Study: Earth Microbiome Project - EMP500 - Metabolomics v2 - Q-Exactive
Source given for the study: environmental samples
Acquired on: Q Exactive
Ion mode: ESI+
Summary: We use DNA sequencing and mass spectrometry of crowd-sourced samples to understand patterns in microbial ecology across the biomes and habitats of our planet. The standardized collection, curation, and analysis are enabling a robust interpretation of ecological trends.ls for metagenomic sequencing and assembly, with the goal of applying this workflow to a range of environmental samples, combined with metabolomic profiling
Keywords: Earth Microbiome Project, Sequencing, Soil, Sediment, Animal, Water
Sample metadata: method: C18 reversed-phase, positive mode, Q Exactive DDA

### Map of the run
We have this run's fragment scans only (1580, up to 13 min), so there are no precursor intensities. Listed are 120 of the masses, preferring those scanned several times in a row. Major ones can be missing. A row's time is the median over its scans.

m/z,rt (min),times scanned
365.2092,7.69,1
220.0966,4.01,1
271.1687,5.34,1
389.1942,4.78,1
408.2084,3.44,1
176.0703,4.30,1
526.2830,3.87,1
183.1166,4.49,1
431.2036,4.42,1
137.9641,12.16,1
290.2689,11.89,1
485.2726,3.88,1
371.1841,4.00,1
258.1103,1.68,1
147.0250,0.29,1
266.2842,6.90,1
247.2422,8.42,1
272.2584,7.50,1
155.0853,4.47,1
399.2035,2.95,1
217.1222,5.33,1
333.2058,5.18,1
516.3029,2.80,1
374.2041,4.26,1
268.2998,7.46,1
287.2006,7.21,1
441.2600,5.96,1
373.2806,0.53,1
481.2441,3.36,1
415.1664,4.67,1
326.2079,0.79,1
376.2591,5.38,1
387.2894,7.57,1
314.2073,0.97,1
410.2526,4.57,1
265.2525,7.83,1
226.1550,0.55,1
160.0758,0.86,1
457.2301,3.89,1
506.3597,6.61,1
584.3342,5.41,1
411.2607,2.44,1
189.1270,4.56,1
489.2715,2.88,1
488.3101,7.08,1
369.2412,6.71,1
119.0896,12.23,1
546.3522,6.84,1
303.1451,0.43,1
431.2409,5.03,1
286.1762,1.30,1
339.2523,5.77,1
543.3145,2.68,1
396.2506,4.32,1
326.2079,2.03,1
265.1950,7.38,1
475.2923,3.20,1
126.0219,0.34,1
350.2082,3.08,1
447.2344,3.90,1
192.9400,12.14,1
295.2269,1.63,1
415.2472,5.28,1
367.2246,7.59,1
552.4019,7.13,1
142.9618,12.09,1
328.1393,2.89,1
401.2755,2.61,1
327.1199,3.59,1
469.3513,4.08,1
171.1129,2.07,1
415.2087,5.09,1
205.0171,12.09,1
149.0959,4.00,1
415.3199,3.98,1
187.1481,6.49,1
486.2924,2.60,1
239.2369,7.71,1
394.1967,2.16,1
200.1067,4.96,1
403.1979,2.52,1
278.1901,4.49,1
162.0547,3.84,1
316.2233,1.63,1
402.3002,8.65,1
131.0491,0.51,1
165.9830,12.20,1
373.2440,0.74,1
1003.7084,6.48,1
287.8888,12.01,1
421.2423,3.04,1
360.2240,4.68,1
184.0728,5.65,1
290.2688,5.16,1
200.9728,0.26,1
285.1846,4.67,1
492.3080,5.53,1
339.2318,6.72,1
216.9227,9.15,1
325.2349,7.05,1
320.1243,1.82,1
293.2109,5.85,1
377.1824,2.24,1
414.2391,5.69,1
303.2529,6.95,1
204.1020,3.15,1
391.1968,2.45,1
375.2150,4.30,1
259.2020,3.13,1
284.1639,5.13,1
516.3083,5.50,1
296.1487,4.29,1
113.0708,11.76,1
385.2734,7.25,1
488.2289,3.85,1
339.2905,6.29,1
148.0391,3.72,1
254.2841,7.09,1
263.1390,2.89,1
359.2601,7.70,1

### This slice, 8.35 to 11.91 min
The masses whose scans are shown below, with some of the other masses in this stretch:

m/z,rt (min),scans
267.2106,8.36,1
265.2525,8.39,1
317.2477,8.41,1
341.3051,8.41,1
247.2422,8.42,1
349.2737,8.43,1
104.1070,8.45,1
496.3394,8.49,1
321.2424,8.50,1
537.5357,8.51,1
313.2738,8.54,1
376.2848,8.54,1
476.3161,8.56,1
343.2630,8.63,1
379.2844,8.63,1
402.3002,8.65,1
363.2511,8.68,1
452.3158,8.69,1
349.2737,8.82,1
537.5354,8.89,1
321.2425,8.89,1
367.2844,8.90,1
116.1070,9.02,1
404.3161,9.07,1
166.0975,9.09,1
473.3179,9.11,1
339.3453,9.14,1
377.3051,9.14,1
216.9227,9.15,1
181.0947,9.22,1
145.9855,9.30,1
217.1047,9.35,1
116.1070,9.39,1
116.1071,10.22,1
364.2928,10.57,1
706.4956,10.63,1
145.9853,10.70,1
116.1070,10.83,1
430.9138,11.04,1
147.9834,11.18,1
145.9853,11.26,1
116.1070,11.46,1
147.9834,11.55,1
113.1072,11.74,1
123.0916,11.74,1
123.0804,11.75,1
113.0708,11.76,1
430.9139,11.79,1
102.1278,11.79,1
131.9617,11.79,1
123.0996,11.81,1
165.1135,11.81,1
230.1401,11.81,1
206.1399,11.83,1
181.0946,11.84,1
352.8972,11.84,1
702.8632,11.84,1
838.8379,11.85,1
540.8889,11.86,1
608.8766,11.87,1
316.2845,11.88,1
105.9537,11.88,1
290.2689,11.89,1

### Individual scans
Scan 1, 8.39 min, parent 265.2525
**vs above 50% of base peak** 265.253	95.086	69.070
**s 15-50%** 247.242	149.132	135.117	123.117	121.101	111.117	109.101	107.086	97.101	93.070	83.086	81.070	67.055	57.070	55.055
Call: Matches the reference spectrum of FA 18:1: C18H34O2, ion [M+H-H2O]+. The chain is known only by its carbons and double bonds. Class: fatty acid.
Fragment ions: 265.253 = C18H33O+ precursor; 247.242 = C18H31+ (H2O lost); 149.132 = C11H17+; 135.117 = C10H15+; 123.117 = C9H15+; 121.101 = C9H13+; 111.117 = C8H15+; 109.101 = C8H13+; 107.086 = C8H11+; 97.101 = C7H13+; 95.086 = C7H11+; 93.070 = C7H9+; 83.086 = C6H11+; 81.070 = C6H9+; 69.070 = C5H9+; 67.055 = C5H7+; 57.070 = C4H9+; 55.055 = C4H7+

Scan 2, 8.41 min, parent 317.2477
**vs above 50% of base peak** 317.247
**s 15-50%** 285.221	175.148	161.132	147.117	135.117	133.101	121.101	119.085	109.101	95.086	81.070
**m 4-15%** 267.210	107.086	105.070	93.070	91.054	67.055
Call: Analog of FA 20:5 ethyl ester; mass difference -14.0157, -CH2. Likely C21H32O2, observed as [M+H]+. Probably one CH2 fewer (demethylated form or lower homolog); the site is not known.
Fragment ions: 317.247 = C21H33O2+ precursor; 285.221 = C20H29O+ (CH4O lost); 267.210 = C20H27+; 175.148 = C13H19+; 161.132 = C12H17+; 147.117 = C11H15+; 135.117 = C10H15+; 133.101 = C10H13+; 121.101 = C9H13+; 119.085 = C9H11+; 109.101 = C8H13+; 107.086 = C8H11+; 105.070 = C8H9+; 95.086 = C7H11+; 93.070 = C7H9+; 91.054 = C7H7+; 81.070 = C6H9+; 67.055 = C5H7+

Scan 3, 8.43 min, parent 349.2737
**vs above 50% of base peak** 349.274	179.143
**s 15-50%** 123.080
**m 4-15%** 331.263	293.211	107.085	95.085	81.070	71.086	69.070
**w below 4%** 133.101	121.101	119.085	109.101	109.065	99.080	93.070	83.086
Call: The ion is C22H37O3+.
Fragment ions: 349.274 = C22H37O3+ precursor; 331.263 = C22H35O2+ (H2O lost); 293.211 = C18H29O3+ (C4H8 lost); 179.143 = C12H19O+; 133.101 = C10H13+; 123.080 = C8H11O+; 121.101 = C9H13+; 119.085 = C9H11+; 109.101 = C8H13+; 109.065 = C7H9O+; 107.085 = C8H11+; 99.080 = C6H11O+; 95.085 = C7H11+; 93.070 = C7H9+; 83.086 = C6H11+; 81.070 = C6H9+; 71.086 = C5H11+; 69.070 = C5H9+

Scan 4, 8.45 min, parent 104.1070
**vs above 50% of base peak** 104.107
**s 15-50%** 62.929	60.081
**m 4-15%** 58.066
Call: The ion is C5H14NO+. Likely class: Organonitrogen compounds. May be an in-source fragment.
Fragment ions: 104.107 = C5H14NO+ precursor; 60.081 = C3H10N+ (C2H4O lost); 58.066 = C3H8N+ (C2H6O lost)

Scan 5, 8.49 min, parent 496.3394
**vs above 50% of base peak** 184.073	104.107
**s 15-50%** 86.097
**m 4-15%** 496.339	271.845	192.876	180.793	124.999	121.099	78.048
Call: Lipid: LPC 16:0 (C24H50NO7P, [M+H]+).
Fragment ions: 496.339 = C24H51NO7P+ precursor; 184.073 = C5H15NO4P+; 124.999 = C2H6O4P+; 104.107 = C5H14NO+; 86.097 = C5H12N+

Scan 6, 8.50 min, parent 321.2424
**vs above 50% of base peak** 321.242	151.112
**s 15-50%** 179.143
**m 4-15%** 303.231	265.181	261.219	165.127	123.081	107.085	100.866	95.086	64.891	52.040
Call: The ion is C20H33O3+.
Fragment ions: 321.242 = C20H33O3+ precursor; 303.231 = C20H31O2+ (H2O lost); 179.143 = C12H19O+; 165.127 = C11H17O+; 151.112 = C10H15O+; 123.081 = C8H11O+; 107.085 = C8H11+; 95.086 = C7H11+

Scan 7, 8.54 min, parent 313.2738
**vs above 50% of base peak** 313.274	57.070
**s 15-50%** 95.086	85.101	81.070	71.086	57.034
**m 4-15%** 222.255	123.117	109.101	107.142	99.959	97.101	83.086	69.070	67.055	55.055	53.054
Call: The ion is C19H37O3+.
Fragment ions: 313.274 = C19H37O3+ precursor; 123.117 = C9H15+; 109.101 = C8H13+; 97.101 = C7H13+; 95.086 = C7H11+; 85.101 = C6H13+; 83.086 = C6H11+; 81.070 = C6H9+; 71.086 = C5H11+; 69.070 = C5H9+; 67.055 = C5H7+; 57.070 = C4H9+; 57.034 = C3H5O+; 55.055 = C4H7+

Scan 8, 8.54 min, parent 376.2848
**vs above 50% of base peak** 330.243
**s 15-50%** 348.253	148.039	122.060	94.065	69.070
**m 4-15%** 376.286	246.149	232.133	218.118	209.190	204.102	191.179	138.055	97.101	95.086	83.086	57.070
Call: The ion is C23H38NO3+.
Fragment ions: 376.286 = C23H38NO3+ precursor; 348.253 = C21H34NO3+ (C2H4 lost); 330.243 = C21H32NO2+ (C2H6O lost); 246.149 = C15H20NO2+; 232.133 = C14H18NO2+; 218.118 = C13H16NO2+; 209.190 = C14H25O+; 204.102 = C12H14NO2+; 191.179 = C14H23+; 148.039 = C8H6NO2+; 138.055 = C7H8NO2+; 122.060 = C7H8NO+; 97.101 = C7H13+; 95.086 = C7H11+; 94.065 = C6H8N+; 83.086 = C6H11+; 69.070 = C5H9+; 57.070 = C4H9+

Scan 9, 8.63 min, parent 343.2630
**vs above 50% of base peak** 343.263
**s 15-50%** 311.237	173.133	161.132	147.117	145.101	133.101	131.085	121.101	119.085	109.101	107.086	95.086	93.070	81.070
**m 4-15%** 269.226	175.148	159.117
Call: The ion is C23H35O2+. Likely class: Fatty Acyls.
Fragment ions: 343.263 = C23H35O2+ precursor; 311.237 = C22H31O+ (CH4O lost); 269.226 = C20H29+ (C3H6O2 lost); 175.148 = C13H19+; 173.133 = C13H17+; 161.132 = C12H17+; 159.117 = C12H15+; 147.117 = C11H15+; 145.101 = C11H13+; 133.101 = C10H13+; 131.085 = C10H11+; 121.101 = C9H13+; 119.085 = C9H11+; 109.101 = C8H13+; 107.086 = C8H11+; 95.086 = C7H11+; 93.070 = C7H9+; 81.070 = C6H9+

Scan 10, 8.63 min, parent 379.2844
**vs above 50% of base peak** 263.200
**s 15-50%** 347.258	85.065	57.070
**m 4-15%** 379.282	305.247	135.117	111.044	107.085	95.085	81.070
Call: The ion is C23H39O4+.
Fragment ions: 379.282 = C23H39O4+ precursor; 347.258 = C22H35O3+ (CH4O lost); 305.247 = C20H33O2+ (C3H6O2 lost); 263.200 = C17H27O2+; 135.117 = C10H15+; 111.044 = C6H7O2+; 107.085 = C8H11+; 95.085 = C7H11+; 85.065 = C5H9O+; 81.070 = C6H9+; 57.070 = C4H9+

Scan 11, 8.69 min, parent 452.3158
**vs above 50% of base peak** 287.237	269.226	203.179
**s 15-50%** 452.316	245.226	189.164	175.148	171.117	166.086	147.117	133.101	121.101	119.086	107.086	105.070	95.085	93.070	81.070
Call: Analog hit: FA 20:4 amide of 4-aminophenol | [M+H]+ | delta +56.0262 | +C3H4O. Ion C29H42NO3+, neutral C29H41NO3. The scaffold is a hypothesis.
Fragment ions: 452.316 = C29H42NO3+ precursor; 287.237 = C20H31O+; 269.226 = C20H29+; 245.226 = C18H29+; 203.179 = C15H23+; 189.164 = C14H21+; 175.148 = C13H19+; 171.117 = C13H15+; 166.086 = C9H12NO2+; 147.117 = C11H15+; 133.101 = C10H13+; 121.101 = C9H13+; 119.086 = C9H11+; 107.086 = C8H11+; 105.070 = C8H9+; 95.085 = C7H11+; 93.070 = C7H9+; 81.070 = C6H9+

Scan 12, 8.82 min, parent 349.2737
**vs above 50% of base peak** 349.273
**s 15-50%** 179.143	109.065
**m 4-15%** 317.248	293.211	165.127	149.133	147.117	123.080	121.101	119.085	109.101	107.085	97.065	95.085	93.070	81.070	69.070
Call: The ion is C22H37O3+.
Fragment ions: 349.273 = C22H37O3+ precursor; 317.248 = C21H33O2+ (CH4O lost); 293.211 = C18H29O3+ (C4H8 lost); 179.143 = C12H19O+; 165.127 = C11H17O+; 149.133 = C11H17+; 147.117 = C11H15+; 123.080 = C8H11O+; 121.101 = C9H13+; 119.085 = C9H11+; 109.101 = C8H13+; 109.065 = C7H9O+; 107.085 = C8H11+; 97.065 = C6H9O+; 95.085 = C7H11+; 93.070 = C7H9+; 81.070 = C6H9+; 69.070 = C5H9+

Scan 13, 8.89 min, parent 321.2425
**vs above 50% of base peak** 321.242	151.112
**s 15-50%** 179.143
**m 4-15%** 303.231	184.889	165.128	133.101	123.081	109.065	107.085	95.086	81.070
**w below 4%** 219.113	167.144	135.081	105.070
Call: The ion is C20H33O3+.
Fragment ions: 321.242 = C20H33O3+ precursor; 303.231 = C20H31O2+ (H2O lost); 179.143 = C12H19O+; 167.144 = C11H19O+; 165.128 = C11H17O+; 151.112 = C10H15O+; 135.081 = C9H11O+; 133.101 = C10H13+; 123.081 = C8H11O+; 109.065 = C7H9O+; 107.085 = C8H11+; 105.070 = C8H9+; 95.086 = C7H11+; 81.070 = C6H9+

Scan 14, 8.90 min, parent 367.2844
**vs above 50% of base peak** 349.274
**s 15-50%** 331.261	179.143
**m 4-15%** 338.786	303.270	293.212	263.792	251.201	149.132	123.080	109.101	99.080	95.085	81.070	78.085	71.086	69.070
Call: Ion C22H39O4+, likely [M+H]+ of C22H38O4; structure open.
Fragment ions: 349.274 = C22H37O3+ (H2O lost); 293.212 = C18H29O3+ (C4H10O lost); 251.201 = C16H27O2+; 179.143 = C12H19O+; 149.132 = C11H17+; 123.080 = C8H11O+; 109.101 = C8H13+; 99.080 = C6H11O+; 95.085 = C7H11+; 81.070 = C6H9+; 71.086 = C5H11+; 69.070 = C5H9+

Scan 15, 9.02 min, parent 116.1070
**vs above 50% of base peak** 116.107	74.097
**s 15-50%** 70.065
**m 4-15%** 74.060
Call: The ion is C6H14NO+.
Fragment ions: 116.107 = C6H14NO+ precursor; 74.097 = C4H12N+ (C2H2O lost); 74.060 = C3H8NO+ (C3H6 lost); 70.065 = C4H8N+ (C2H6O lost)

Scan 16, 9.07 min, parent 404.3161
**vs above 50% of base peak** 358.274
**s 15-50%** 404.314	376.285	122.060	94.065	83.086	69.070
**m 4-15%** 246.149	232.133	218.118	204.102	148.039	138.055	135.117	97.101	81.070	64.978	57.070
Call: Ion C25H42NO3+, likely [M+H]+ of C25H41NO3; structure open. Likely class: Benzene and substituted derivatives.
Fragment ions: 404.314 = C25H42NO3+ precursor; 376.285 = C23H38NO3+ (C2H4 lost); 358.274 = C23H36NO2+ (C2H6O lost); 246.149 = C15H20NO2+; 232.133 = C14H18NO2+; 218.118 = C13H16NO2+; 204.102 = C12H14NO2+; 148.039 = C8H6NO2+; 138.055 = C7H8NO2+; 135.117 = C10H15+; 122.060 = C7H8NO+; 97.101 = C7H13+; 94.065 = C6H8N+; 83.086 = C6H11+; 81.070 = C6H9+; 69.070 = C5H9+; 57.070 = C4H9+
Candidates for C25H41NO3 [M+H]+, with the chance of each: ethyl 4-(hexadecanoylamino)benzoate, CCCCCCCCCCCCCCCC(=O)Nc1ccc(C(=O)OCC)cc1 23%; CCCCCCCCCCCCCCCC(=O)Nc1cccc(C(=O)OCC)c1 (in silico) 14%; none of these 63%

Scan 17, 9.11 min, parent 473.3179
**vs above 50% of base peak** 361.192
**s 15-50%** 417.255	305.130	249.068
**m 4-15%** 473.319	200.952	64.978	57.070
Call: Ion C29H46O3P+, likely [M+H]+ of C29H45O3P; structure open. Likely class: Benzene and substituted derivatives.
Fragment ions: 473.319 = C29H46O3P+ precursor; 417.255 = C25H38O3P+ (C4H8 lost); 361.192 = C21H30O3P+; 305.130 = C17H22O3P+; 249.068 = C13H14O3P+; 57.070 = C4H9+
Candidates for C29H45O3P [M+H]+, with the chance of each: CC(C)(C)c1ccc(OP(C)(=O)Oc2ccc(C(C)(C)C)cc2C(C)(C)C)c(C(C)(C)C)c1 25%; bis(2,4-ditert-butylphenyl) methyl phosphite, COP(Oc1ccc(C(C)(C)C)cc1C(C)(C)C)Oc1ccc(C(C)(C)C)cc1C(C)(C)C 14%; Cc1cc(C(C)(C)C)c(OP(O)Oc2ccc(C(C)(C)C)cc2C(C)(C)C)c(C(C)(C)C)c1 11%; none of these 50%

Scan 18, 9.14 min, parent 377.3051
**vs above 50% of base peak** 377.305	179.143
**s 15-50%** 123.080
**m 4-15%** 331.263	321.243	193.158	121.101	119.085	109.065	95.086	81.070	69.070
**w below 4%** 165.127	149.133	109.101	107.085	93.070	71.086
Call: The ion is C24H41O3+. Likely class: Fatty Acyls.
Fragment ions: 377.305 = C24H41O3+ precursor; 331.263 = C22H35O2+ (C2H6O lost); 321.243 = C20H33O3+ (C4H8 lost); 193.158 = C13H21O+; 179.143 = C12H19O+; 165.127 = C11H17O+; 149.133 = C11H17+; 123.080 = C8H11O+; 121.101 = C9H13+; 119.085 = C9H11+; 109.101 = C8H13+; 109.065 = C7H9O+; 107.085 = C8H11+; 95.086 = C7H11+; 93.070 = C7H9+; 81.070 = C6H9+; 71.086 = C5H11+; 69.070 = C5H9+

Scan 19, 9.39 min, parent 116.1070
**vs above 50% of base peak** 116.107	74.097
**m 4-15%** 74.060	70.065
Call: The ion is C6H14NO+.
Fragment ions: 116.107 = C6H14NO+ precursor; 74.097 = C4H12N+ (C2H2O lost); 74.060 = C3H8NO+ (C3H6 lost); 70.065 = C4H8N+ (C2H6O lost)

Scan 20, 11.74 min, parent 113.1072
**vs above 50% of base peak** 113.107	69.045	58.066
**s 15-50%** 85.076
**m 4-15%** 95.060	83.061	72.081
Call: Ion C6H13N2+, likely [M+H]+ of C6H12N2; structure open. Likely class: Organonitrogen compounds.
Fragment ions: 113.107 = C6H13N2+ precursor; 85.076 = C4H9N2+ (C2H4 lost); 83.061 = C4H7N2+ (C2H6 lost); 72.081 = C4H10N+ (C2H3N lost); 69.045 = C3H5N2+ (C3H8 lost); 58.066 = C3H8N+ (C3H5N lost)
Candidates for C6H13N2 [M]+, with the chance of each: cyanomethyl-ethyl-dimethylazanium, CC[N+](C)(C)CC#N 15%; none of these 85%

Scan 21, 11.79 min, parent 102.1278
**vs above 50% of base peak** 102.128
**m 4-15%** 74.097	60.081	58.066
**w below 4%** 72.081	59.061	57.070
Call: The ion is C6H16N+. Likely class: Organonitrogen compounds.
Fragment ions: 102.128 = C6H16N+ precursor; 74.097 = C4H12N+ (C2H4 lost); 72.081 = C4H10N+ (C2H6 lost); 60.081 = C3H10N+ (C3H6 lost); 58.066 = C3H8N+ (C3H8 lost); 57.070 = C4H9+ (C2H7N lost)

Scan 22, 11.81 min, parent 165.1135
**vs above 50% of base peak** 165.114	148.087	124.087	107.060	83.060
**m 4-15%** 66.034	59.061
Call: The ion is C8H13N4+.
Fragment ions: 165.114 = C8H13N4+ precursor; 148.087 = C8H10N3+ (NH3 lost); 124.087 = C6H10N3+ (C2H3N lost); 107.060 = C6H7N2+ (C2H6N2 lost); 83.060 = C4H7N2+ (C4H6N2 lost); 66.034 = C4H4N+ (C4H9N3 lost); 59.061 = C2H7N2+

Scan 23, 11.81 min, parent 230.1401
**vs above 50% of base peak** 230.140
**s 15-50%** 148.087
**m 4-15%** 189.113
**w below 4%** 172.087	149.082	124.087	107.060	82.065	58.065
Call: The ion is C12H16N5+. Likely class: Diazines.
Fragment ions: 230.140 = C12H16N5+ precursor; 189.113 = C10H13N4+ (C2H3N lost); 172.087 = C10H10N3+ (C2H6N2 lost); 149.082 = C7H9N4+ (C5H7N lost); 148.087 = C8H10N3+ (C4H6N2 lost); 124.087 = C6H10N3+; 107.060 = C6H7N2+; 82.065 = C5H8N+; 58.065 = C3H8N+

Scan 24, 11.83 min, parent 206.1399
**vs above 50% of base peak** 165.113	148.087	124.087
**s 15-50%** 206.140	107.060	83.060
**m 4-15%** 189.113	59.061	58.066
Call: The ion is C10H16N5+.
Fragment ions: 206.140 = C10H16N5+ precursor; 189.113 = C10H13N4+ (NH3 lost); 165.113 = C8H13N4+ (C2H3N lost); 148.087 = C8H10N3+ (C2H6N2 lost); 124.087 = C6H10N3+ (C4H6N2 lost); 107.060 = C6H7N2+ (C4H9N3 lost); 83.060 = C4H7N2+; 59.061 = C2H7N2+; 58.066 = C3H8N+

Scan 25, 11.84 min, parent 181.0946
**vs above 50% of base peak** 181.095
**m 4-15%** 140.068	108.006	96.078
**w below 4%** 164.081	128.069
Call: Ion C7H14N2NaO2+, likely [M+Na]+ of C7H14N2O2; structure open.
Fragment ions: 181.095 = C7H14N2NaO2+ precursor; 140.068 = C5H11NNaO2+ (C2H3N lost); 108.006 = C3H3NNaO2+ (C4H11N lost); 96.078 = C4H11NNa+ (C3H3NO2 lost)
Candidates for C7H14N2O2 [M+Na]+, with the chance of each: N-(diethylcarbamoyl)acetamide, CCN(CC)C(=O)NC(C)=O 14%; none of these 86%

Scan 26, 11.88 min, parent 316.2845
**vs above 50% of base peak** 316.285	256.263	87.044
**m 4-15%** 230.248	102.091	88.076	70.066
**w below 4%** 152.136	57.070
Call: Ion C18H38NO3+, likely [M+H]+ of C18H37NO3; structure open.
Fragment ions: 316.285 = C18H38NO3+ precursor; 256.263 = C16H34NO+ (C2H4O2 lost); 230.248 = C14H32NO+ (C4H6O2 lost); 102.091 = C5H12NO+; 88.076 = C4H10NO+; 87.044 = C4H7O2+; 70.066 = C4H8N+; 57.070 = C4H9+
Candidates for C18H37NO3 [M+H]+, with the chance of each: 2-[dodecyl(2-hydroxyethyl)amino]ethyl acetate, CCCCCCCCCCCCN(CCO)CCOC(C)=O 57%; none of these 43%

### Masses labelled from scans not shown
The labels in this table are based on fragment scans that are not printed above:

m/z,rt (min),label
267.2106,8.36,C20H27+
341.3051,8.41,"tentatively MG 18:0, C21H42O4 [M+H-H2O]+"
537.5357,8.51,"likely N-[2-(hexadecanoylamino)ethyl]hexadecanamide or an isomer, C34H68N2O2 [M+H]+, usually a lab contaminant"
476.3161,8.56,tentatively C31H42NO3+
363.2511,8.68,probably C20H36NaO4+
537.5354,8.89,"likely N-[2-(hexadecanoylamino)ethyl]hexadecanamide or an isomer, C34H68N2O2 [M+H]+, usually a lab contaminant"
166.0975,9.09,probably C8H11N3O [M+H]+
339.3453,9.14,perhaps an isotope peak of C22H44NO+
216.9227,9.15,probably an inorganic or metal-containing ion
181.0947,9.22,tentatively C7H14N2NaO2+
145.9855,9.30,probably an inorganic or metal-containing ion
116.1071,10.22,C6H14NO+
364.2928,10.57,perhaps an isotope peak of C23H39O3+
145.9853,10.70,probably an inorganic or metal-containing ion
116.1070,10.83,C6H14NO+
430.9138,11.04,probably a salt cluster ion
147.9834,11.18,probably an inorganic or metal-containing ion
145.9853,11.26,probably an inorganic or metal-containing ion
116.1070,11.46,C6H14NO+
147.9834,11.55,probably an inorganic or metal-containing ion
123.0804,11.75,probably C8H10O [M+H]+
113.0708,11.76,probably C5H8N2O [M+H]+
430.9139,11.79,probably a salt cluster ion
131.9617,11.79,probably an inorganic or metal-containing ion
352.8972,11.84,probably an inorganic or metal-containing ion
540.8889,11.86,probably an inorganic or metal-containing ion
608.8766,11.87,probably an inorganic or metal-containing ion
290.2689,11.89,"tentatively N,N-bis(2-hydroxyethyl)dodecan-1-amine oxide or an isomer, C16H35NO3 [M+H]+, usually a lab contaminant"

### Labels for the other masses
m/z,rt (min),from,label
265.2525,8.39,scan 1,"putatively FA 18:1, C18H34O2 [M+H-H2O]+"
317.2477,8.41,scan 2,probably C21H32O2 [M+H]+
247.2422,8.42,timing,probably [M+H-2H2O]+ of the molecule that gives 265.2525 (putatively FA 18:1)
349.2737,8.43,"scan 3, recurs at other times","C22H37O3+ (perhaps background, or a peak's tail)"
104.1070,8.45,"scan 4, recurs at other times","C5H14NO+ (perhaps background, or a peak's tail)"
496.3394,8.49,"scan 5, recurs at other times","LPC 16:0, C24H50NO7P [M+H]+ (perhaps background, or a peak's tail)"
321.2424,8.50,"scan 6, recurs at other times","C20H33O3+ (perhaps background, or a peak's tail)"
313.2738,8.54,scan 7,C19H37O3+
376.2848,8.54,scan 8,C23H38NO3+
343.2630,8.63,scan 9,C23H35O2+
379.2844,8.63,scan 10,C23H39O4+
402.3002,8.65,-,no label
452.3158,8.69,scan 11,probably C29H41NO3 [M+H]+
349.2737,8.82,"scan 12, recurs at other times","C22H37O3+ (perhaps background, or a peak's tail)"
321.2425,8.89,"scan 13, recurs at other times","C20H33O3+ (perhaps background, or a peak's tail)"
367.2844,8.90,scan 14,probably C22H38O4 [M+H]+
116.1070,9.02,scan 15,C6H14NO+
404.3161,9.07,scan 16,probably C25H41NO3 [M+H]+
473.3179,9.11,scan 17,probably C29H45O3P [M+H]+
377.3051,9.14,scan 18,C24H41O3+
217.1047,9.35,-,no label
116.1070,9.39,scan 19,C6H14NO+
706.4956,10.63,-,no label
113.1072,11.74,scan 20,probably C6H12N2 [M+H]+
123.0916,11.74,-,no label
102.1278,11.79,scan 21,C6H16N+
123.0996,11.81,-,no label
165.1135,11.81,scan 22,C8H13N4+
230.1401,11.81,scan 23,C12H16N5+
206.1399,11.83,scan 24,C10H16N5+
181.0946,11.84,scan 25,probably C7H14N2O2 [M+Na]+
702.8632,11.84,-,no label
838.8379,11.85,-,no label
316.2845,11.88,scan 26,probably C18H37NO3 [M+H]+
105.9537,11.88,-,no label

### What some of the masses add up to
- At 8.39 min, 2 masses probably come from one molecule, putatively FA 18:1 (C18H34O2): 265.2525 [M+H-H2O]+ and 247.2422 [M+H-2H2O]+.